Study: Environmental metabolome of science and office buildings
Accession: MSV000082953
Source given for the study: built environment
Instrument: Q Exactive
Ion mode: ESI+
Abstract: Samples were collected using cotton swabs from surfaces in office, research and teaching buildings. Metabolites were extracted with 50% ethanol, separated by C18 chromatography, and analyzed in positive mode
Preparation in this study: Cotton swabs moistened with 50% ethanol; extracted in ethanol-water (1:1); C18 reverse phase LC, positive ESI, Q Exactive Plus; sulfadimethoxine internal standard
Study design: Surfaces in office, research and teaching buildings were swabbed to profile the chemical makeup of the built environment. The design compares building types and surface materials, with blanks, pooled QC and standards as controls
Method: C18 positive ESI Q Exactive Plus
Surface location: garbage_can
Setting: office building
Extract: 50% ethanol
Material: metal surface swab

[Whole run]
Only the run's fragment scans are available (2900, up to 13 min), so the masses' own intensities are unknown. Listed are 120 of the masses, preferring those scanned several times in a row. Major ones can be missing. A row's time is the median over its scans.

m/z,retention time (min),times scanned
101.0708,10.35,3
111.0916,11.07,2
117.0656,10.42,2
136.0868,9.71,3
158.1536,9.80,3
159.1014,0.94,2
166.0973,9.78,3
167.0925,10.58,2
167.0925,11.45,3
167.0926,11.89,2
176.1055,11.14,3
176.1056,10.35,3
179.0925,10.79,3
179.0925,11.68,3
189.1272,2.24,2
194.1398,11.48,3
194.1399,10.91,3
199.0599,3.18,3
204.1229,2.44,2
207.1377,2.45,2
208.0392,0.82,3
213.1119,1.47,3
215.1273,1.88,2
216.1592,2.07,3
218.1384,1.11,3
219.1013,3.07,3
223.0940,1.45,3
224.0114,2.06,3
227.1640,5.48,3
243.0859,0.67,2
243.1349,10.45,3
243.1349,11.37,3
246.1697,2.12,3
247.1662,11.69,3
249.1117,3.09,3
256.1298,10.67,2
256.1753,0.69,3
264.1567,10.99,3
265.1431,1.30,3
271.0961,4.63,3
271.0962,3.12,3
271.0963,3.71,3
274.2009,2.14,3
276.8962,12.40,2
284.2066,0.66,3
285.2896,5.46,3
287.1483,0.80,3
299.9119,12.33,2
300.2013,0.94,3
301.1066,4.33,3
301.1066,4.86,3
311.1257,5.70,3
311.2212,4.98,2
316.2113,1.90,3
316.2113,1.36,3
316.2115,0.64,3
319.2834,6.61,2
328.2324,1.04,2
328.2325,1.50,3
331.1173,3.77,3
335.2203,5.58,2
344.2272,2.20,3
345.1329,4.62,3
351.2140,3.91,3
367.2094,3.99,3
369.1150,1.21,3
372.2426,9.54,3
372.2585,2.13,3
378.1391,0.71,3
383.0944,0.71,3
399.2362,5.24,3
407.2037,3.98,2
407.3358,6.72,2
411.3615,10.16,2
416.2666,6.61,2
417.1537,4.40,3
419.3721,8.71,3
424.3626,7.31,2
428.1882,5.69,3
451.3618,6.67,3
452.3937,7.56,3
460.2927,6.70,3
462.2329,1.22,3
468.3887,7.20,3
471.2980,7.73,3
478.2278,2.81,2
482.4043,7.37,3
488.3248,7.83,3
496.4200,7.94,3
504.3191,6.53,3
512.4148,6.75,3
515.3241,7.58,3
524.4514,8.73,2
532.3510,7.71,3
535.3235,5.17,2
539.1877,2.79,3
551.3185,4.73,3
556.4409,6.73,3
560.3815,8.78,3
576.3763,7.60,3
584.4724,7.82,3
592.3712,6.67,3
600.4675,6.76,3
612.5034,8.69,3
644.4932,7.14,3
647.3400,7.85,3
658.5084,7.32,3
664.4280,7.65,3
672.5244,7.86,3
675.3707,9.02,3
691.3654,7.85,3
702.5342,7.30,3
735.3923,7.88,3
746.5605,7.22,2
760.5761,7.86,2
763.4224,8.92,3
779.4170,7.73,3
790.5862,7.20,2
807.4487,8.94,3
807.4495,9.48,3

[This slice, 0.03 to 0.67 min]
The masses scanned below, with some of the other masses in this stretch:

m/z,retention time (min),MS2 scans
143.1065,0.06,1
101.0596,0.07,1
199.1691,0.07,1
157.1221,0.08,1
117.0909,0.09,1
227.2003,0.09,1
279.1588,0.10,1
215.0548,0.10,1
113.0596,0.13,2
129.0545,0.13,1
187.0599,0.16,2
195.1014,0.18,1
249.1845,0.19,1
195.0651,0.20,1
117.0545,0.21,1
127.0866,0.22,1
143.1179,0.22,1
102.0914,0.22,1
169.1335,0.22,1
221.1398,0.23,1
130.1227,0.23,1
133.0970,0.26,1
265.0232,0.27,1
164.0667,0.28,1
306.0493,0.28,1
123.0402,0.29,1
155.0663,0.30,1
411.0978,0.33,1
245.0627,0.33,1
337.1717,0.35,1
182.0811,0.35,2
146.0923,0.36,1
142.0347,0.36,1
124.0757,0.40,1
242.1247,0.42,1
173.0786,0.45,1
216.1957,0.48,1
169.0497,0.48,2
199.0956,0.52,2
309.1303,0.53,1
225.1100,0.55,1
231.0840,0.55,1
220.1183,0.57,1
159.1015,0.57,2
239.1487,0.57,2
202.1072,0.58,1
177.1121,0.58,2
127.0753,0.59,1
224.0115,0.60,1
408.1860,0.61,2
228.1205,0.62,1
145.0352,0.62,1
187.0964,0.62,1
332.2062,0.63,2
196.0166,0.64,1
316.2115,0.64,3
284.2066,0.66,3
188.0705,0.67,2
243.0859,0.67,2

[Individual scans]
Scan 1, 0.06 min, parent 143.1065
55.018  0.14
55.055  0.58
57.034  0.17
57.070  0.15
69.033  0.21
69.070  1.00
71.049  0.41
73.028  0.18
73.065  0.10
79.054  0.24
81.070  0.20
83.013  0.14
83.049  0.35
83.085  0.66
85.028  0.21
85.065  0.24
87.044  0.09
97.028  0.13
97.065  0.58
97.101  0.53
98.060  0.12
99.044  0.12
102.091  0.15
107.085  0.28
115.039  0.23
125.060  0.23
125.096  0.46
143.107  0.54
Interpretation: Ion C8H15O2+, likely [M+H]+ of C8H14O2; structure open. (p = 0.79).
Annotated peaks:
- 55.018 C3H3O+
- 55.055 C4H7+
- 57.034 C3H5O+
- 57.070 C4H9+
- 69.033 C4H5O+
- 69.070 C5H9+
- 71.049 C4H7O+
- 73.028 C3H5O2+
- 73.065 C4H9O+
- 79.054 C6H7+
- 81.070 C6H9+
- 83.049 C5H7O+
- 83.085 C6H11+
- 85.028 C4H5O2+
- 85.065 C5H9O+
- 87.044 C4H7O2+
- 97.065 C6H9O+
- 97.101 C7H13+
- 99.044 C5H7O2+
- 107.085 C8H11+
- 125.096 C8H13O+
- 143.107 C8H15O2+ precursor

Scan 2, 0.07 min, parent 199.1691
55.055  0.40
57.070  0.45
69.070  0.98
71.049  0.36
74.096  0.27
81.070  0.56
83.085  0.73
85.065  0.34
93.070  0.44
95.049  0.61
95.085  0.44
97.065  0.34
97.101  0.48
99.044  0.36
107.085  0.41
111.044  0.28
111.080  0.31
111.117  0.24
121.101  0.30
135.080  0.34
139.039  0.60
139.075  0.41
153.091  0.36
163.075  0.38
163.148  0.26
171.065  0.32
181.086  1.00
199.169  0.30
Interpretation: Ion C12H23O2+, likely [M+H]+ of C12H22O2; structure open. (p = 0.85).
Possible structures for C12H22O2 [M+H]+ (probability):
- 5-Dodecanolide, CCCCCCCC1CCCC(=O)O1 (0.14)
- 3Z-Decenyl acetate, CCCCCCC=CCCOC(C)=O (0.04)
- none of these (0.82)
Annotated peaks:
- 55.055 C4H7+
- 57.070 C4H9+
- 69.070 C5H9+
- 71.049 C4H7O+
- 81.070 C6H9+
- 83.085 C6H11+
- 85.065 C5H9O+
- 93.070 C7H9+
- 95.049 C6H7O+
- 95.085 C7H11+
- 97.065 C6H9O+
- 97.101 C7H13+
- 99.044 C5H7O2+
- 107.085 C8H11+
- 111.080 C7H11O+
- 111.117 C8H15+
- 121.101 C9H13+
- 163.148 C12H19+
- 199.169 C12H23O2+ precursor

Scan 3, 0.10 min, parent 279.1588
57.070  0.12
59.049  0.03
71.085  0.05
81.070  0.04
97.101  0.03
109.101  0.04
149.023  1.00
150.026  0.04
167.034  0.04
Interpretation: [M+H]+ of C16H22O4; a weak lead is Dibutyl phthalate, CCCCOC(=O)c1ccccc1C(=O)OCCCC or something close to it. (p = 0.66). Class: Benzene and substituted derivatives.
Annotated peaks:
- 57.070 C4H9+
- 71.085 C5H11+
- 149.023 C8H5O3+

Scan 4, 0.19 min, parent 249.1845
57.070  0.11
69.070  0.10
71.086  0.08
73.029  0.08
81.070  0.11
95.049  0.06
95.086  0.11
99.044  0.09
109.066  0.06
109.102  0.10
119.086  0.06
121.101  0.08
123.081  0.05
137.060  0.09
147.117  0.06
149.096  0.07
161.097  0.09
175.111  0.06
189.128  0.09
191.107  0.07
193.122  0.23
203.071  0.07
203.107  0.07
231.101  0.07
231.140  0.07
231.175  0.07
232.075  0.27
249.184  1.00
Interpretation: Ion C16H25O2+, likely [M+H]+ of C16H24O2; structure open. (p = 0.74).
Annotated peaks:
- 57.070 C4H9+
- 69.070 C5H9+
- 71.086 C5H11+
- 73.029 C3H5O2+
- 81.070 C6H9+
- 95.049 C6H7O+
- 95.086 C7H11+
- 99.044 C5H7O2+
- 109.102 C8H13+
- 119.086 C9H11+
- 121.101 C9H13+
- 123.081 C8H11O+
- 137.060 C8H9O2+
- 147.117 C11H15+
- 149.096 C10H13O+
- 175.111 C12H15O+
- 189.128 C13H17O+
- 191.107 C12H15O2+
- 193.122 C12H17O2+
- 231.175 C16H23O+
- 249.184 C16H25O2+ precursor

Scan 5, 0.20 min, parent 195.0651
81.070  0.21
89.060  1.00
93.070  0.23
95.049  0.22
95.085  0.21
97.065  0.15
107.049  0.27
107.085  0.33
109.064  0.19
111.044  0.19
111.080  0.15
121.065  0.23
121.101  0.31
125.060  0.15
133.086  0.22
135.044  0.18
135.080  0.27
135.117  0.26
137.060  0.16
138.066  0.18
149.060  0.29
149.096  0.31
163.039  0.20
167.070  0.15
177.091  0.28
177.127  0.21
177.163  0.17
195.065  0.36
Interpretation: The ion is C10H11O4+. (p = 0.98).
Annotated peaks:
- 81.070 C6H9+
- 93.070 C7H9+
- 95.049 C6H7O+
- 95.085 C7H11+
- 97.065 C6H9O+
- 107.049 C7H7O+
- 107.085 C8H11+
- 109.064 C7H9O+
- 111.044 C6H7O2+
- 111.080 C7H11O+
- 121.065 C8H9O+
- 125.060 C7H9O2+
- 135.044 C8H7O2+
- 137.060 C8H9O2+
- 149.060 C9H9O2+
- 163.039 C9H7O3+
- 167.070 C9H11O3+
- 195.065 C10H11O4+ precursor

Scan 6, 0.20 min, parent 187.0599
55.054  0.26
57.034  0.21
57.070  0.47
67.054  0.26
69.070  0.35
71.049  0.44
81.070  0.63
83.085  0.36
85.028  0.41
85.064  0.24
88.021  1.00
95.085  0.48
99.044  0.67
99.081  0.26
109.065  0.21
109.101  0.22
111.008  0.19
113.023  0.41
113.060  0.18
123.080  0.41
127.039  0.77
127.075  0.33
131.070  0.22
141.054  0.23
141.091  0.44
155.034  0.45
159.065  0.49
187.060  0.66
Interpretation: Ion C8H11O5+, likely [M+H]+ of C8H10O5; structure open. (p = 0.90).
Annotated peaks:
- 55.054 C4H7+
- 57.034 C3H5O+
- 57.070 C4H9+
- 67.054 C5H7+
- 69.070 C5H9+
- 71.049 C4H7O+
- 81.070 C6H9+
- 85.028 C4H5O2+
- 85.064 C5H9O+
- 99.044 C5H7O2+
- 99.081 C6H11O+
- 109.065 C7H9O+
- 111.008 C5H3O3+
- 113.023 C5H5O3+
- 113.060 C6H9O2+
- 127.039 C6H7O3+
- 131.070 C6H11O3+
- 141.054 C7H9O3+
- 155.034 C7H7O4+
- 159.065 C7H11O4+
- 187.060 C8H11O5+ precursor

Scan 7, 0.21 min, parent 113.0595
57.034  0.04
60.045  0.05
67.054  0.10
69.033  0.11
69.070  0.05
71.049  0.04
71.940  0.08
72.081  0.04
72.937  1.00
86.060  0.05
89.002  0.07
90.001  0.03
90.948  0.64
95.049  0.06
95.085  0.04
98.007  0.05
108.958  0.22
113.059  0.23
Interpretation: The ion is C6H9O2+. This scan alone may not settle the call. Some main peaks are unassigned, so the spectrum may be mixed.

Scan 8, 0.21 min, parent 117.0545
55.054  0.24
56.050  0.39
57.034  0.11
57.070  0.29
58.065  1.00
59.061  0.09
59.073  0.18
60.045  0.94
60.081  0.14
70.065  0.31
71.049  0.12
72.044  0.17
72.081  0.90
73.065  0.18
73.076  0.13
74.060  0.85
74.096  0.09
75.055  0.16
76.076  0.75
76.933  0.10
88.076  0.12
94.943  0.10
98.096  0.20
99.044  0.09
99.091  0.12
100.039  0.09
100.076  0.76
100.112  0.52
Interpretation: Neutral losses: CO2 to 73.065, CH2O2 to 71.049, C2H4O2 to 57.034. Fragments with one fitting formula: 99.044 C5H7O2+, 75.055 C2H7N2O+, 73.065 C4H9O+, 72.044 C3H6NO+, 71.049 C4H7O+, 60.045 C2H6NO+, 59.061 C2H7N2+, 57.070 C4H9+, 57.034 C3H5O+, 56.050 C3H6N+, 55.054 C4H7+.

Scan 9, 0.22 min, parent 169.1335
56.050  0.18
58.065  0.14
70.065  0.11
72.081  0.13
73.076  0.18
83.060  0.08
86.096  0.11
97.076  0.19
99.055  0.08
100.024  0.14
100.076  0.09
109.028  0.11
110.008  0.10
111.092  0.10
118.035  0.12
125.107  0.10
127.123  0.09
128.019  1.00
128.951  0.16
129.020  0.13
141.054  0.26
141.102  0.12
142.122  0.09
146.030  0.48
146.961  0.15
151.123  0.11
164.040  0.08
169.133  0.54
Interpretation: Neutral losses: H2O to 151.123, C2H4 to 141.102. Fragments with one fitting formula: 151.123 C9H15N2+, 142.122 C8H16NO+, 141.102 C7H13N2O+, 127.123 C7H15N2+, 125.107 C7H13N2+, 111.092 C6H11N2+, 100.076 C5H10NO+, 99.055 C4H7N2O+, 97.076 C5H9N2+, 86.096 C5H12N+, 83.060 C4H7N2+, 73.076 C3H9N2+, 72.081 C4H10N+, 70.065 C4H8N+, 58.065 C3H8N+, 56.050 C3H6N+.

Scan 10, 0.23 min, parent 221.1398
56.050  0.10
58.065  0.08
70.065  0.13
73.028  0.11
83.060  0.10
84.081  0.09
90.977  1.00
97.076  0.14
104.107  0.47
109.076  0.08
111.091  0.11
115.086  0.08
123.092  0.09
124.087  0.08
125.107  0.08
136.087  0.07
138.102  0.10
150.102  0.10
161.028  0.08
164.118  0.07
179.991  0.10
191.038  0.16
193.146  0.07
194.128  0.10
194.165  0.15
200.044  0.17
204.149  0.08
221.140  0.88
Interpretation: Fragments with one fitting formula: 164.118 C9H14N3+, 150.102 C8H12N3+, 138.102 C7H12N3+, 136.087 C7H10N3+, 125.107 C7H13N2+, 124.087 C6H10N3+, 123.092 C7H11N2+, 115.086 C5H11N2O+, 111.091 C6H11N2+, 109.076 C6H9N2+, 104.107 C5H14NO+, 97.076 C5H9N2+, 84.081 C5H10N+, 83.060 C4H7N2+, 73.028 C3H5O2+, 70.065 C4H8N+, 58.065 C3H8N+, 56.050 C3H6N+.

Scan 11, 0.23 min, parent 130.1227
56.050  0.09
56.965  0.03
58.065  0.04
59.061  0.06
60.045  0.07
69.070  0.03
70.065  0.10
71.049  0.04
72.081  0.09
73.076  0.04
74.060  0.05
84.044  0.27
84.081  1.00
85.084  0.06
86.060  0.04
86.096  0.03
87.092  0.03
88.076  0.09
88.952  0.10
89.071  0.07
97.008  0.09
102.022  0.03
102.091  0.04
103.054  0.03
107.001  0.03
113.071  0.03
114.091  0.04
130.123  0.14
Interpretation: Ion C7H16NO+, likely [M+H]+ of C7H15NO; structure open. (p = 0.86).
Annotated peaks:
- 56.050 C3H6N+
- 58.065 C3H8N+
- 60.045 C2H6NO+
- 70.065 C4H8N+
- 72.081 C4H10N+
- 74.060 C3H8NO+
- 84.081 C5H10N+
- 88.076 C4H10NO+
- 130.123 C7H16NO+ precursor

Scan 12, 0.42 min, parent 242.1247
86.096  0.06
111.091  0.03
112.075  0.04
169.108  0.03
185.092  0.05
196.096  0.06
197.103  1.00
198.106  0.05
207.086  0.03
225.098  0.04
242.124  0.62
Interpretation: Ion C9H16N5O3+, likely [M+H]+ of C9H15N5O3; structure open. (p = 0.86).
Possible structures for C9H15N5O3 [M+H]+ (probability):
- [(4-butyl-2,5-dioxoimidazolidin-4-yl)methylideneamino]urea, CCCCC1(C=NNC(N)=O)NC(=O)NC1=O (0.19)
- none of these (0.81)
Annotated peaks:
- 86.096 C5H12N+
- 185.092 C8H13N2O3+
- 197.103 C8H13N4O2+
- 242.124 C9H16N5O3+ precursor

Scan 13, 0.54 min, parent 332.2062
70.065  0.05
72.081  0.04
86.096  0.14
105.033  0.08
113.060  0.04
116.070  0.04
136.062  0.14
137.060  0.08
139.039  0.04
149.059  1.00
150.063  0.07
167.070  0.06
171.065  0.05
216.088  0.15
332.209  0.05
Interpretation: Ion C16H30NO6+, likely [M+NH4]+ of C16H26O6; structure open. This scan alone may not settle the call. (p = 0.72).
Annotated peaks:
- 105.033 C7H5O+
- 113.060 C6H9O2+
- 137.060 C8H9O2+
- 149.059 C9H9O2+
- 167.070 C9H11O3+
- 171.065 C8H11O4+
- 332.209 C16H30NO6+ precursor

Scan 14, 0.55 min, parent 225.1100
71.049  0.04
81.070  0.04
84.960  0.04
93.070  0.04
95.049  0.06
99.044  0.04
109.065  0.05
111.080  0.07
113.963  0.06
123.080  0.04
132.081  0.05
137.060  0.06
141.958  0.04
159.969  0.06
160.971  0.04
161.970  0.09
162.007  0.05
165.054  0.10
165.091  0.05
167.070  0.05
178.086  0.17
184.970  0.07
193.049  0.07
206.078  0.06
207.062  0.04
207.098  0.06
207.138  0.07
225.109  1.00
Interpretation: Ion formula probably C10H18NaO4+. This scan alone may not settle the call.

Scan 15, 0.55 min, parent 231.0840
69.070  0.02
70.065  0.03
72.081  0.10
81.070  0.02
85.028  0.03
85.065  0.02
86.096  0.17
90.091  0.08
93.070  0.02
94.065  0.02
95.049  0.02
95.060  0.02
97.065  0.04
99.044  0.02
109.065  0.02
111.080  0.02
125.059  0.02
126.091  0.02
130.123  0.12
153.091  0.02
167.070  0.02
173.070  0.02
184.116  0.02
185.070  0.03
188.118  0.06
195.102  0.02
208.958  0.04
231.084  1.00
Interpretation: Fragments with one fitting formula: 126.091 C7H12NO+, 125.059 C7H9O2+, 95.060 C5H7N2+, 95.049 C6H7O+, 94.065 C6H8N+, 93.070 C7H9+, 85.065 C5H9O+, 81.070 C6H9+, 72.081 C4H10N+, 70.065 C4H8N+, 69.070 C5H9+.

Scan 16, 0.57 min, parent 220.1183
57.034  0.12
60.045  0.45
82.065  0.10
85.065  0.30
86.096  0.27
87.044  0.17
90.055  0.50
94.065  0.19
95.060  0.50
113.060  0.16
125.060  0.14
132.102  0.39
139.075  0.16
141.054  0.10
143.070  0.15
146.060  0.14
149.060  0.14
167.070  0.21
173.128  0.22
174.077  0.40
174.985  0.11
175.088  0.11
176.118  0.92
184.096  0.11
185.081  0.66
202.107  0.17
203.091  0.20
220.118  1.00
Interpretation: The ion is C9H18NO5+. (p = 0.90).
Annotated peaks:
- 57.034 C3H5O+
- 60.045 C2H6NO+
- 82.065 C5H8N+
- 85.065 C5H9O+
- 86.096 C5H12N+
- 87.044 C4H7O2+
- 90.055 C3H8NO2+
- 94.065 C6H8N+
- 113.060 C6H9O2+
- 125.060 C7H9O2+
- 132.102 C6H14NO2+
- 139.075 C8H11O2+
- 141.054 C7H9O3+
- 143.070 C7H11O3+
- 149.060 C9H9O2+
- 167.070 C9H11O3+
- 184.096 C9H14NO3+
- 185.081 C9H13O4+
- 202.107 C9H16NO4+
- 203.091 C9H15O5+
- 220.118 C9H18NO5+ precursor

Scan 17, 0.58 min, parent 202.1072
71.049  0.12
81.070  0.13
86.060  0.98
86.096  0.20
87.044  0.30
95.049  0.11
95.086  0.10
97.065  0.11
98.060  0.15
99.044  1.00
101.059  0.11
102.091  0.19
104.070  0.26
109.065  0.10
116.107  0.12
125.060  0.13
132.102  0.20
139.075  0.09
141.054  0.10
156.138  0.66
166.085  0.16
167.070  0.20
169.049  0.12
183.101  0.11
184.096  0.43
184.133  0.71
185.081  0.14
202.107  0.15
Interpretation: Likely 4-(4-oxopentanoylamino)butanoic acid, CC(=O)CCC(=O)NCCCC(=O)O (C9H15NO4, [M+H]+). (p = 0.72).
Possible structures for C9H15NO4 [M+H]+ (probability):
- 4-(4-oxopentanoylamino)butanoic acid, CC(=O)CCC(=O)NCCCC(=O)O (0.72)
- none of these (0.28)
Annotated peaks:
- 71.049 C4H7O+ (*CCC(C)=O)
- 81.070 C6H9+
- 86.060 C4H8NO+
- 86.096 C5H12N+
- 87.044 C4H7O2+ (*CCCC(=O)O)
- 95.049 C6H7O+
- 95.086 C7H11+
- 97.065 C6H9O+
- 98.060 C5H8NO+
- 99.044 C5H7O2+ (*C(=O)CCC(C)=O)
- 101.059 C5H9O2+ (*C(=O)CCC(C)=O)
- 102.091 C5H12NO+
- 104.070 C4H10NO2+ (*NCCCC(=O)O)
- 109.065 C7H9O+
- 116.107 C6H14NO+
- 125.060 C7H9O2+
- 132.102 C6H14NO2+
- 139.075 C8H11O2+
- 141.054 C7H9O3+
- 166.085 C9H12NO2+
- 167.070 C9H11O3+
- 184.096 C9H14NO3+
- 185.081 C9H13O4+
- 202.107 C9H16NO4+ precursor

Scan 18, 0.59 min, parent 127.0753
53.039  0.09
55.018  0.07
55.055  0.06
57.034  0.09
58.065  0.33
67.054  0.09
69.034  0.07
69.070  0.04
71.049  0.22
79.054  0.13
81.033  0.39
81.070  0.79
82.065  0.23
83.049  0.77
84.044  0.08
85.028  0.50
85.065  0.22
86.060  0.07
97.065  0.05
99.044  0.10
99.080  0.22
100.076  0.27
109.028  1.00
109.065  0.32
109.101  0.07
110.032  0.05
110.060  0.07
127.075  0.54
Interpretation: Ion C7H11O2+, likely [M+H]+ of C7H10O2; structure open. (p = 0.80).
Annotated peaks:
- 53.039 C4H5+
- 55.018 C3H3O+
- 55.055 C4H7+
- 57.034 C3H5O+
- 67.054 C5H7+
- 69.034 C4H5O+
- 69.070 C5H9+
- 71.049 C4H7O+
- 79.054 C6H7+
- 81.033 C5H5O+
- 81.070 C6H9+
- 83.049 C5H7O+
- 85.028 C4H5O2+
- 85.065 C5H9O+
- 97.065 C6H9O+
- 99.044 C5H7O2+
- 99.080 C6H11O+
- 109.065 C7H9O+
- 127.075 C7H11O2+ precursor

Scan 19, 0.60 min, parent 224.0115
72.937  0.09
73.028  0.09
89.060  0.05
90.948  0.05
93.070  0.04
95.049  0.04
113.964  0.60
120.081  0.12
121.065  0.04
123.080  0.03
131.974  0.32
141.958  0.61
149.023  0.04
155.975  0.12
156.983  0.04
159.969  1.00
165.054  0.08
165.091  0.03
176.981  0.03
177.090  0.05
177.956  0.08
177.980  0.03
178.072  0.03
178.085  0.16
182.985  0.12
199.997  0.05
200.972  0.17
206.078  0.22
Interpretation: Reads as iron adduct ion (FeC7H10N3O2+). (p = 0.86)

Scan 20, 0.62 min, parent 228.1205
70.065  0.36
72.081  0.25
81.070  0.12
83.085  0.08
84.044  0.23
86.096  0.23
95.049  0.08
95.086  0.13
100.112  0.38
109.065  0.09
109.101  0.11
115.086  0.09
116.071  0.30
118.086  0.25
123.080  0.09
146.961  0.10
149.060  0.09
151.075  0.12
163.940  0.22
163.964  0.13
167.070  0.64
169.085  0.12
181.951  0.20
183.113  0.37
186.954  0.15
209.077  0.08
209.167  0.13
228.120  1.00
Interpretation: The ion is C9H19NNaO4+. Another ion of the same compound would help confirm this. (p = 0.94).
Annotated peaks:
- 70.065 C4H8N+
- 72.081 C4H10N+
- 81.070 C6H9+
- 83.085 C6H11+
- 84.044 C4H6NO+
- 86.096 C5H12N+
- 95.049 C6H7O+
- 95.086 C7H11+
- 100.112 C6H14N+
- 109.065 C7H9O+
- 109.101 C8H13+
- 116.071 C5H10NO2+
- 118.086 C5H12NO2+
- 123.080 C8H11O+
- 151.075 C9H11O2+
- 169.085 C9H13O3+
- 228.120 C9H19NNaO4+ precursor

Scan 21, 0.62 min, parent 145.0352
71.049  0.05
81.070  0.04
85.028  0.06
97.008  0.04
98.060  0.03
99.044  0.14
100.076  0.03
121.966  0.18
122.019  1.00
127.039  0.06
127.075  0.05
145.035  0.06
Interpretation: Fragments with one fitting formula: 99.044 C5H7O2+, 85.028 C4H5O2+, 71.049 C4H7O+.

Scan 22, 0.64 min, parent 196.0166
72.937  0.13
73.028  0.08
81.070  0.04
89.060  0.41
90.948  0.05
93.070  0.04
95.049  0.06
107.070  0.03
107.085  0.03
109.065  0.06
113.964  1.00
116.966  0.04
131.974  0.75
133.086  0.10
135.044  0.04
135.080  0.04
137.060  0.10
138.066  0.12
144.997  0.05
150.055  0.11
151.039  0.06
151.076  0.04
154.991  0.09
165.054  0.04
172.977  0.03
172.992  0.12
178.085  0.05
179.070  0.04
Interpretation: Likely metal adduct ion. (p = 0.68)

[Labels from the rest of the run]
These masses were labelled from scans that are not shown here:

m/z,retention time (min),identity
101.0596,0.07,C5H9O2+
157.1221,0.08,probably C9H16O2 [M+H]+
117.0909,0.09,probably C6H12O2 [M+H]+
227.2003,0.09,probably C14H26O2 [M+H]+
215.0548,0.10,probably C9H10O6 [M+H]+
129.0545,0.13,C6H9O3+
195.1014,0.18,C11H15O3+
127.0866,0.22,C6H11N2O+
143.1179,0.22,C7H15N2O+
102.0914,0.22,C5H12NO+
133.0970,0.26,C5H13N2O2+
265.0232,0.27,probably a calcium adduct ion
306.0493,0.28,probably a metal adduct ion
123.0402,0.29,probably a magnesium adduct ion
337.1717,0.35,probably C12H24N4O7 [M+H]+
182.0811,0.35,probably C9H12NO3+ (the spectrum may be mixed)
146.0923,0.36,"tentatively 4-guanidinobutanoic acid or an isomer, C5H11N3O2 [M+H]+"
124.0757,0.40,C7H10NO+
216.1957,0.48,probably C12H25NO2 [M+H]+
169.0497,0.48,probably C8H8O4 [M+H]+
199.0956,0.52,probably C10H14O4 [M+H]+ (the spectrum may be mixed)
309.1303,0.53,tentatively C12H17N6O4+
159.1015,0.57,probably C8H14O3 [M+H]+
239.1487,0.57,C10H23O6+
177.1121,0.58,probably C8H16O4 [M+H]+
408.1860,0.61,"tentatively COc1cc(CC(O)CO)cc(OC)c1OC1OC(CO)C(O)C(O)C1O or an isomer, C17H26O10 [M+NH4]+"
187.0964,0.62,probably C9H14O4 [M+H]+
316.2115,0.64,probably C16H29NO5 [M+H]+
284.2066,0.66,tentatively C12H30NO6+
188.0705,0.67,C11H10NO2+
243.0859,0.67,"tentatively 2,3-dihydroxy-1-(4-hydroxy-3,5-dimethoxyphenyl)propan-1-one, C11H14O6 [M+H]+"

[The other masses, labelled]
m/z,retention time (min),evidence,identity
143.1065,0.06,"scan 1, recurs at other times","probably C8H14O2 [M+H]+ (perhaps background, or a peak's tail)"
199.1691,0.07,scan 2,probably C12H22O2 [M+H]+
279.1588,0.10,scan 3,"tentatively Dibutyl phthalate or an isomer, C16H22O4 [M+H]+, usually a lab contaminant"
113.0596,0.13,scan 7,probably C6H9O2+ (the spectrum may be mixed)
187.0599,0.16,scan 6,probably C8H10O5 [M+H]+
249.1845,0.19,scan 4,probably C16H24O2 [M+H]+
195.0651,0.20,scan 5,C10H11O4+
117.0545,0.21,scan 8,unlabelled
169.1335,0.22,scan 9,unlabelled
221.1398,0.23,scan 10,unlabelled
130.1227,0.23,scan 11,probably C7H15NO [M+H]+
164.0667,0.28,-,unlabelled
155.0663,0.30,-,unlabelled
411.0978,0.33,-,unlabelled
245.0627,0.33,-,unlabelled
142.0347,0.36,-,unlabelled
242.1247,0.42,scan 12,probably C9H15N5O3 [M+H]+
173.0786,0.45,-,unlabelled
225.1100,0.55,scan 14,tentatively C10H18NaO4+
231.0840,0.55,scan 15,unlabelled
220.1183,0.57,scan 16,C9H18NO5+
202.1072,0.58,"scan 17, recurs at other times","likely 4-(4-oxopentanoylamino)butanoic acid, C9H15NO4 [M+H]+ (perhaps background, or a peak's tail)"
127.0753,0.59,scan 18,probably C7H10O2 [M+H]+
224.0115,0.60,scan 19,probably an iron adduct ion
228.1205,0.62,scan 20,probably C9H19NNaO4+
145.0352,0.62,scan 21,unlabelled
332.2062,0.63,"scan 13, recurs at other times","probably C16H26O6 [M+NH4]+ (perhaps background, or a peak's tail)"
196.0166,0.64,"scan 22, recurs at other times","probably a metal adduct ion (perhaps background, or a peak's tail)"